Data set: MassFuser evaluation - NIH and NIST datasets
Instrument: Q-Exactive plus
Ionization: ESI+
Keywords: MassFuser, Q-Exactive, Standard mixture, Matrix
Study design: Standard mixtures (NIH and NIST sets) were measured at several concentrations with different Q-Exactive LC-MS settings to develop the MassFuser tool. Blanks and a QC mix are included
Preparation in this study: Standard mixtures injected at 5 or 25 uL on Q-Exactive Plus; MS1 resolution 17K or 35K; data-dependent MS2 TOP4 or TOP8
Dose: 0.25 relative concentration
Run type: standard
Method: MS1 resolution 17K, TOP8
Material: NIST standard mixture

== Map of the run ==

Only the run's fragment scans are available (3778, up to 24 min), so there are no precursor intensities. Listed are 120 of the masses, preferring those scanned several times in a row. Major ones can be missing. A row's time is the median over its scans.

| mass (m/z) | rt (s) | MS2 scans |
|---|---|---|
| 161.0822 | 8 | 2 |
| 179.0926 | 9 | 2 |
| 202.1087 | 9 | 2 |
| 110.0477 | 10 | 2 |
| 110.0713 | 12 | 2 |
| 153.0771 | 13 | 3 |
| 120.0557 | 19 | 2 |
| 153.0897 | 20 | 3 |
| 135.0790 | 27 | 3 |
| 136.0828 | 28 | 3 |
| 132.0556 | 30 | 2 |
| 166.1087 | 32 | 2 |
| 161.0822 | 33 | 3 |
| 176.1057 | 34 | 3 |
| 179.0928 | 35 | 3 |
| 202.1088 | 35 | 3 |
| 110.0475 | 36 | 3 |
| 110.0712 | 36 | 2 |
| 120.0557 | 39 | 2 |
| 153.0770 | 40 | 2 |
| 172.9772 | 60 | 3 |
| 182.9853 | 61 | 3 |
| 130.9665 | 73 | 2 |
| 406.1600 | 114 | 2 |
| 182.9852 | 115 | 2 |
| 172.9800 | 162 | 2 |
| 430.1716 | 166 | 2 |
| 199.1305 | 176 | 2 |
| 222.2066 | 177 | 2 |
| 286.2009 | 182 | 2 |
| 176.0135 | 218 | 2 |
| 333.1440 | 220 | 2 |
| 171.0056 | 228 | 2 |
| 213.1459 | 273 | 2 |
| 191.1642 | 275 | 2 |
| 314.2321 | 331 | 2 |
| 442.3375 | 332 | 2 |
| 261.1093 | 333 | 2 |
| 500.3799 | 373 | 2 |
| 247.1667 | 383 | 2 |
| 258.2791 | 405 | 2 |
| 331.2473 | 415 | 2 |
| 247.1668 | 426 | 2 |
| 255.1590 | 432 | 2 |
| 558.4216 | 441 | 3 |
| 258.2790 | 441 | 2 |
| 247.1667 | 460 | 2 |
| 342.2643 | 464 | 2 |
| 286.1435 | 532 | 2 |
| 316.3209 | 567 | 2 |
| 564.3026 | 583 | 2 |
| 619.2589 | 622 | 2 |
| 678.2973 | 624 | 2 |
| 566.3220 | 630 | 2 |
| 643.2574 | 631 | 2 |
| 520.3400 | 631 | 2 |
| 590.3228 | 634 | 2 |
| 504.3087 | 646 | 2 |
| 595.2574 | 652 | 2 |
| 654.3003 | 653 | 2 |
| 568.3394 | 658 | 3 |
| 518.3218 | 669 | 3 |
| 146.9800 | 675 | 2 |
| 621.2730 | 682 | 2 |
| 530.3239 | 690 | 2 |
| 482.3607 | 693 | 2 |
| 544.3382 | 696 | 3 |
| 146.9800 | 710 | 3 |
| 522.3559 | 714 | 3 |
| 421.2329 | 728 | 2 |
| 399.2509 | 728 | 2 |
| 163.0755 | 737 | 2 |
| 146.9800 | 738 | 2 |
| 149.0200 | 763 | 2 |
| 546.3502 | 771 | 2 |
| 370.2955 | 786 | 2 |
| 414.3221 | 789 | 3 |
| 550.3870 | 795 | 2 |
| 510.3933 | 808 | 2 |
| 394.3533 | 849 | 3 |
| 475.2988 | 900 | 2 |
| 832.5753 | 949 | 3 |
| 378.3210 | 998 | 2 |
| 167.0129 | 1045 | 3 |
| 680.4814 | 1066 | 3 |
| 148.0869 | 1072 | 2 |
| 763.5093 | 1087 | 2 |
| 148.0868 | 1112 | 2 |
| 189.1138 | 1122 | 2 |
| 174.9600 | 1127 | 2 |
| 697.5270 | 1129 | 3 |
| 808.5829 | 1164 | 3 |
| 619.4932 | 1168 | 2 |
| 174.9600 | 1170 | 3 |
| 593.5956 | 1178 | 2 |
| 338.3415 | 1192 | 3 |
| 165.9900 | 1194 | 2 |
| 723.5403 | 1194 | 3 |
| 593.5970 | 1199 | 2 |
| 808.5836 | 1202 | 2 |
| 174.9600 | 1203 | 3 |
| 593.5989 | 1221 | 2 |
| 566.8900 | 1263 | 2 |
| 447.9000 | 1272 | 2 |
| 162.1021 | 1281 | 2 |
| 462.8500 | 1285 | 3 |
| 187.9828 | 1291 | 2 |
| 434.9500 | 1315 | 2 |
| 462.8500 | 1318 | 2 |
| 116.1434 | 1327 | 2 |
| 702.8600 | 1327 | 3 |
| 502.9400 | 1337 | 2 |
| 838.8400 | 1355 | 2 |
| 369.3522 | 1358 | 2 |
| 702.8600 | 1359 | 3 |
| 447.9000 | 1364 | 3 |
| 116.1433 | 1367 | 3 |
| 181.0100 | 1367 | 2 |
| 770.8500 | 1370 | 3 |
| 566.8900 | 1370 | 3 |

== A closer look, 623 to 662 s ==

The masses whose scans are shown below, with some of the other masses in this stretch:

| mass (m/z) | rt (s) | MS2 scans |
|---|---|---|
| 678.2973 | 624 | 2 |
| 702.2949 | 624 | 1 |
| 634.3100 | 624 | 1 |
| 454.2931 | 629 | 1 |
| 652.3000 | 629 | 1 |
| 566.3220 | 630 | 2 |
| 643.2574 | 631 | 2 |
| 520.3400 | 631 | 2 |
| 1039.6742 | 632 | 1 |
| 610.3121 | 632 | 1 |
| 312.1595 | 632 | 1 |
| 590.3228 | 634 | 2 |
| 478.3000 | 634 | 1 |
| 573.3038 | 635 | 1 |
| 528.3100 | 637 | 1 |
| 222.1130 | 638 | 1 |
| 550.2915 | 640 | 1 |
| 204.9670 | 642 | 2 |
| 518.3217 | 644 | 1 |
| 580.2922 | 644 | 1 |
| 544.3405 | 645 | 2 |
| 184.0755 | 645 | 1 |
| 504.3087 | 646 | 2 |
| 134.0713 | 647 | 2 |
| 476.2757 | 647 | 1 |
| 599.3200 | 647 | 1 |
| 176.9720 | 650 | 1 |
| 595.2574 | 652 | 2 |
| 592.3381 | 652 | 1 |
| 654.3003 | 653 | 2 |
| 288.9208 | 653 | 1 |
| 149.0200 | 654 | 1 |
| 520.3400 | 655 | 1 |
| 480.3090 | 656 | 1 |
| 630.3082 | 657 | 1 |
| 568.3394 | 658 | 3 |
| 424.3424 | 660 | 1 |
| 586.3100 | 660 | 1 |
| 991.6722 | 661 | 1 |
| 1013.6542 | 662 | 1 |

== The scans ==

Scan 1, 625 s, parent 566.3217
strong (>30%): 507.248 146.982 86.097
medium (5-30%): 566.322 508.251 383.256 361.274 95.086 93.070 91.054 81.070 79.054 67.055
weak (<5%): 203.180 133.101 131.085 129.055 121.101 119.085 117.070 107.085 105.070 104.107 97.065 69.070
Likely formula C28H50NO7P ([M+Na]+, ion C28H50NNaO7P+). Confidence 0.98. Likely class: Glycerophospholipids.
Annotated peaks:
  566.322: C28H50NNaO7P+ precursor
  507.248: C25H41NaO7P+ (C3H9N lost)
  361.274: C23H37O3+
  146.982: C2H5NaO4P+
  133.101: C10H13+
  129.055: C6H9O3+
  119.085: C9H11+
  105.070: C8H9+
  104.107: C5H14NO+
  95.086: C7H11+
  93.070: C7H9+
  91.054: C7H7+
  86.097: C5H12N+
  81.070: C6H9+
  79.054: C6H7+
  67.055: C5H7+

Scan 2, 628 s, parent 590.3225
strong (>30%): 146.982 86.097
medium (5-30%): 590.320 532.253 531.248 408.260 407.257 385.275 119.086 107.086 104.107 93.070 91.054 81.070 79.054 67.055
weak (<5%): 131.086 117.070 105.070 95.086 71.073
Tentatively the lipid LPC 22:6 (C30H50NO7P, [M+Na]+). Confidence 0.60.
Annotated peaks:
  590.320: C30H50NNaO7P+ precursor
  531.248: C27H41NaO7P+ (C3H9N lost)
  385.275: C25H37O3+
  146.982: C2H5NaO4P+
  119.086: C9H11+
  117.070: C9H9+
  107.086: C8H11+
  105.070: C8H9+
  104.107: C5H14NO+
  95.086: C7H11+
  93.070: C7H9+
  91.054: C7H7+
  86.097: C5H12N+
  81.070: C6H9+
  79.054: C6H7+
  67.055: C5H7+

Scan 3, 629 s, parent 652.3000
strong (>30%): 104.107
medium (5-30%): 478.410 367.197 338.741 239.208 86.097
No confident match or formula.

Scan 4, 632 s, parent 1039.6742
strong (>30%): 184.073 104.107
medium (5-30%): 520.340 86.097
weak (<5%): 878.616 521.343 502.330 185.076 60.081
Best ion formula, uncertain: C52H101N2O14P2+. Confidence 0.84. Likely class: Glycerophospholipids.
Annotated peaks:
  184.073: C5H15NO4P+
  104.107: C5H14NO+
  86.097: C5H12N+

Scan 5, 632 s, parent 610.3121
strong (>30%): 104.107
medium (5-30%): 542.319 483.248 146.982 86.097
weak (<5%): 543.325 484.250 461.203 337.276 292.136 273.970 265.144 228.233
Unknown.

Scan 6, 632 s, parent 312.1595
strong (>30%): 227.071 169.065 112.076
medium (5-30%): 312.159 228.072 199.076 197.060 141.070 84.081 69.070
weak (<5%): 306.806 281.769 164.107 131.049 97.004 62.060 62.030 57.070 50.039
[M+H]+ of C19H21NO3, probably Piperettine, O=C(C=CC=CC=Cc1ccc2c(c1)OCO2)N1CCCCC1. Confidence 0.71. Likely class: Benzodioxoles.
Annotated peaks:
  312.159: C19H22NO3+ precursor
  227.071: C14H11O3+ (*C(=O)C=CC=CC=Cc1ccc2c(c1)OCO2)
  199.076: C13H11O2+ (*C=CC=CC=Cc1ccc2c(c1)OCO2)
  197.060: C13H9O2+ (C6H13NO lost)
  169.065: C12H9O+ (C7H13NO2 lost)
  141.070: C11H9+ (C8H13NO3 lost)
  131.049: C9H7O+ (C10H15NO2 lost)
  112.076: C6H10NO+ (*C(=O)N1CCCCC1)
  84.081: C5H10N+ tetrahydropyridinium (piperidine type)
  69.070: C5H9+
  57.070: C4H9+
Candidates for C19H21NO3 [M+H]+, with the chance of each:
  Piperettine, O=C(C=CC=CC=Cc1ccc2c(c1)OCO2)N1CCCCC1: 0.71
  other: 0.29

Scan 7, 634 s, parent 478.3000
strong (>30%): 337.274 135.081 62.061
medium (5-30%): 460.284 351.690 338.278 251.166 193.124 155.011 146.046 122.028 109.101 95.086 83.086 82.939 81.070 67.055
No annotation.

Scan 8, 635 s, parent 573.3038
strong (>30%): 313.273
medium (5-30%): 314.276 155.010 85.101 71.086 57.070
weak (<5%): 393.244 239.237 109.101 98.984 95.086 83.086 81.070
Probably LPI 16:0, C25H49O12P, as [M+H]+. Confidence 0.77.
Annotated peaks:
  313.273: C19H37O3+
  155.010: C3H8O5P+
  85.101: C6H13+
  71.086: C5H11+
  57.070: C4H9+

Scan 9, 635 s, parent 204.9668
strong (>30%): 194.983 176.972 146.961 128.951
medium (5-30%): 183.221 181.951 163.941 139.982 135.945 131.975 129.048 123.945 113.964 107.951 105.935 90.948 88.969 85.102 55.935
Reads as inorganic or metal-containing ion. Confidence 0.80.

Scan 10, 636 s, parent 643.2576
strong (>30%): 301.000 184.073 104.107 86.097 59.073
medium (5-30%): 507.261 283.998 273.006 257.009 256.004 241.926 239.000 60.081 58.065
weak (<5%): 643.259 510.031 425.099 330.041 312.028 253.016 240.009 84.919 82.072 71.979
No confident match or formula.

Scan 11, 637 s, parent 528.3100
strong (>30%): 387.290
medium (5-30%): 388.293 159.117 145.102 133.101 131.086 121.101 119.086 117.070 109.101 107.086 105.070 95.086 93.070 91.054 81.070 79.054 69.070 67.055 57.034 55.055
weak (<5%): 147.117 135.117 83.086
LPE 22:5, C27H46NO7P, [M+H]+; lysophosphatidylethanolamine by its class-specific fragments.
Annotated peaks:
  387.290: C25H39O3+ (C2H8NO4P lost)
  159.117: C12H15+
  147.117: C11H15+
  145.102: C11H13+
  133.101: C10H13+
  131.086: C10H11+
  121.101: C9H13+
  119.086: C9H11+
  117.070: C9H9+
  109.101: C8H13+
  107.086: C8H11+
  105.070: C8H9+
  95.086: C7H11+
  93.070: C7H9+
  91.054: C7H7+
  81.070: C6H9+
  79.054: C6H7+
  69.070: C5H9+
  67.055: C5H7+
  57.034: C3H5O+
  55.055: C4H7+

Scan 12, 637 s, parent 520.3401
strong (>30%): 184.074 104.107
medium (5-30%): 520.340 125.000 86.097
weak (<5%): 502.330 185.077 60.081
Level 3: LPC 18:2 | C26H50NO7P | [M+H]+.
Annotated peaks:
  520.340: C26H51NO7P+ precursor
  184.074: C5H15NO4P+
  125.000: C2H6O4P+
  104.107: C5H14NO+
  86.097: C5H12N+
  60.081: C3H10N+

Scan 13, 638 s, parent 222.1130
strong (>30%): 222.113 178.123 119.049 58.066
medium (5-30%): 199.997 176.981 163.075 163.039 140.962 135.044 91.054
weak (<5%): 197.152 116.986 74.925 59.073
Best ion formula, uncertain: C12H16NO3+. Confidence 0.77.
Annotated peaks:
  222.113: C12H16NO3+ precursor
  178.123: C11H16NO+ (CO2 lost)
  163.075: C10H11O2+ (C2H5NO lost)
  163.039: C9H7O3+ (C3H9N lost)
  135.044: C8H7O2+ (C4H9NO lost)
  119.049: C8H7O+ (C4H9NO2 lost)
  91.054: C7H7+ (C5H9NO3 lost)
  58.066: C3H8N+ (C9H8O3 lost)

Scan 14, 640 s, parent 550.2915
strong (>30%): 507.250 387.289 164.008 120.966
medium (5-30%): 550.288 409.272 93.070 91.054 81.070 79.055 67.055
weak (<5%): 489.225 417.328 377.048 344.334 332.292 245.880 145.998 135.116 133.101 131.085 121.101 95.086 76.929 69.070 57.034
Elutes with scan 11, and together they fit one molecule, C27H46NO7P, as [M+H]+ there and [M+Na]+ here. So this ion is probably C27H46NNaO7P+.
Annotated peaks:
  550.288: C27H46NNaO7P+ precursor
  507.250: C25H41NaO7P+ (C2H5N lost)
  164.008: C2H8NNaO4P+
  95.086: C7H11+
  93.070: C7H9+
  91.054: C7H7+
  81.070: C6H9+
  79.055: C6H7+
  67.055: C5H7+

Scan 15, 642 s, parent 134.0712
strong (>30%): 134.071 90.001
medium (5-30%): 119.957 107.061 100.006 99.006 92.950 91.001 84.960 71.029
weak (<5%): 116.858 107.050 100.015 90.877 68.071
Best ion formula, uncertain: C7H8N3+. This spectrum alone may not be enough to confirm it. Some main peaks are unassigned, so the spectrum may be mixed.

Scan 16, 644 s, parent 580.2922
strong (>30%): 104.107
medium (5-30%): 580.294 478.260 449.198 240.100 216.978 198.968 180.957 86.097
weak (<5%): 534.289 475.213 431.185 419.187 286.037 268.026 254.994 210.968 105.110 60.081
Candidate ion formulas, none certain: C28H47NNaO8S+, score 0.17.

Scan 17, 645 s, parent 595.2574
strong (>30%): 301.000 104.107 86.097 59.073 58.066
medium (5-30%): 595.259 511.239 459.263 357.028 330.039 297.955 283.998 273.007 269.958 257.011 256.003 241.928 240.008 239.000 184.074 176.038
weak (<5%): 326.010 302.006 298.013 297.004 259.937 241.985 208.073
Not annotated.

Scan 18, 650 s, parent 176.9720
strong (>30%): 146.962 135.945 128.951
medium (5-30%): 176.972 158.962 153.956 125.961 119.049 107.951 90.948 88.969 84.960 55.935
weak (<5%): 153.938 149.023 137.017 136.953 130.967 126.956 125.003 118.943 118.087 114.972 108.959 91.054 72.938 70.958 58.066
Reads as inorganic or metal-containing ion. Confidence 0.80.

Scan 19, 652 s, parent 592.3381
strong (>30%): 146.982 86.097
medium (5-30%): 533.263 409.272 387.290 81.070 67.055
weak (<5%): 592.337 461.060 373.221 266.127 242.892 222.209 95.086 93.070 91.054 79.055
Probably LPC 22:5, C30H52NO7P, as [M+Na]+. Confidence 0.81.
Annotated peaks:
  592.337: C30H52NNaO7P+ precursor
  533.263: C27H43NaO7P+ (C3H9N lost)
  387.290: C25H39O3+
  146.982: C2H5NaO4P+
  95.086: C7H11+
  86.097: C5H12N+
  81.070: C6H9+
  67.055: C5H7+

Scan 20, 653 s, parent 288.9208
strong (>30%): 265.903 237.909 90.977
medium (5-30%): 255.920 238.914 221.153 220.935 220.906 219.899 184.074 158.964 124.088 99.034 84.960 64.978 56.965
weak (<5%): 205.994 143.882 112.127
Reads as inorganic or metal-containing ion. Confidence 0.80.

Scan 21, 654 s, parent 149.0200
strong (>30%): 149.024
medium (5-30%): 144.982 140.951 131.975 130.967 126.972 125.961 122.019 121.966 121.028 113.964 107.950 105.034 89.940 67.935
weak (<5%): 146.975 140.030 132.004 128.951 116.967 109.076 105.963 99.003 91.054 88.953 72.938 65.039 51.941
Unknown.

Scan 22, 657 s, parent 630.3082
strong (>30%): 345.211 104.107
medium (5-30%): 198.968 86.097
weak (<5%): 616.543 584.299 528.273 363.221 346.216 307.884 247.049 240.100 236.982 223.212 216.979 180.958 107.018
Unassigned.

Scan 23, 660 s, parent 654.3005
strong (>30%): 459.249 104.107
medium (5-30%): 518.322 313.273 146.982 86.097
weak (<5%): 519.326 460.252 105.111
No annotation.

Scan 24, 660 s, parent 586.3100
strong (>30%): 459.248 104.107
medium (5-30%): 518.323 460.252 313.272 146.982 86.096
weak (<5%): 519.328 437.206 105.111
No annotation.

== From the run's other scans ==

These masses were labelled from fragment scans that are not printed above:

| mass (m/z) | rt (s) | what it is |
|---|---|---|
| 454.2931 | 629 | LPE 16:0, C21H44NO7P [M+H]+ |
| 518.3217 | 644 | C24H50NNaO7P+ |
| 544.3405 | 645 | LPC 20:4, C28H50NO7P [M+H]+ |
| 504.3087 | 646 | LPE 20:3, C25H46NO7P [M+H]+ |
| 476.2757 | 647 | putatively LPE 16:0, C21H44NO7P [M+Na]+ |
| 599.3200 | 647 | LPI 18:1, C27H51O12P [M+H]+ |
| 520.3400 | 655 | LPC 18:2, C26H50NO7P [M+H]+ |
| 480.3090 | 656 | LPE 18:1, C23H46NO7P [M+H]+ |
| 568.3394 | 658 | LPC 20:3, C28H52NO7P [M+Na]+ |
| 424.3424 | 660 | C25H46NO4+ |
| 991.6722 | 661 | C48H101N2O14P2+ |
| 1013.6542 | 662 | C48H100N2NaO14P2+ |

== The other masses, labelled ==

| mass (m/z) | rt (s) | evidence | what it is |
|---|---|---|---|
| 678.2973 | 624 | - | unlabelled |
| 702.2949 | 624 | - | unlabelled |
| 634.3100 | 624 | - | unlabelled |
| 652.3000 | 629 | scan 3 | unlabelled |
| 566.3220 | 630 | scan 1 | probably C28H50NO7P [M+Na]+ |
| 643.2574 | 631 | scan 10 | unlabelled |
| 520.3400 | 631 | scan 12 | LPC 18:2, C26H50NO7P [M+H]+ |
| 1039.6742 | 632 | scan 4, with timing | probably [2M+H]+ of the molecule that gives 520.3400 (LPC 18:2) |
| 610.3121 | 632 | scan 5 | unlabelled |
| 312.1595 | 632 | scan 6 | likely Piperettine, C19H21NO3 [M+H]+ |
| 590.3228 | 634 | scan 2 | tentatively LPC 22:6, C30H50NO7P [M+Na]+ |
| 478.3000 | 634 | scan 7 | unlabelled |
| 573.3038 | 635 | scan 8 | likely LPI 16:0, C25H49O12P [M+H]+ |
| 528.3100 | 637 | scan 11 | LPE 22:5, C27H46NO7P [M+H]+ |
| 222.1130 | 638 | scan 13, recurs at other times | tentatively C12H16NO3+ (perhaps background, or a peak's tail) |
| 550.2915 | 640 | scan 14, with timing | probably [M+Na]+ of the molecule that gives 528.3100 (LPE 22:5) |
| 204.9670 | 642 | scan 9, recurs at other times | probably an inorganic or metal-containing ion (perhaps background, or a peak's tail) |
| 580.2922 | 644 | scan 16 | unlabelled |
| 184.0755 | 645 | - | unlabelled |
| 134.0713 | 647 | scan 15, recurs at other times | tentatively C7H8N3+ (the spectrum may be mixed) (perhaps background, or a peak's tail) |
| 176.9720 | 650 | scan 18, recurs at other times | probably an inorganic or metal-containing ion (perhaps background, or a peak's tail) |
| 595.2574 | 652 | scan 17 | unlabelled |
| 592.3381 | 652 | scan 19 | likely LPC 22:5, C30H52NO7P [M+Na]+ |
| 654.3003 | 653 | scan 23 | unlabelled |
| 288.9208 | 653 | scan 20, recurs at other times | probably an inorganic or metal-containing ion (perhaps background, or a peak's tail) |
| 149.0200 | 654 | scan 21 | unlabelled |
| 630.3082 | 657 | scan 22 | unlabelled |
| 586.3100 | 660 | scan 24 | unlabelled |

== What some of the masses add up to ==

- At 631 s, 2 masses probably come from one molecule, LPC 18:2 (C26H50NO7P): 520.3400 [M+H]+ and 1039.6742 [2M+H]+.
- At 637 s, 2 masses probably come from one molecule, LPE 22:5 (C27H46NO7P): 528.3100 [M+H]+ and 550.2915 [M+Na]+.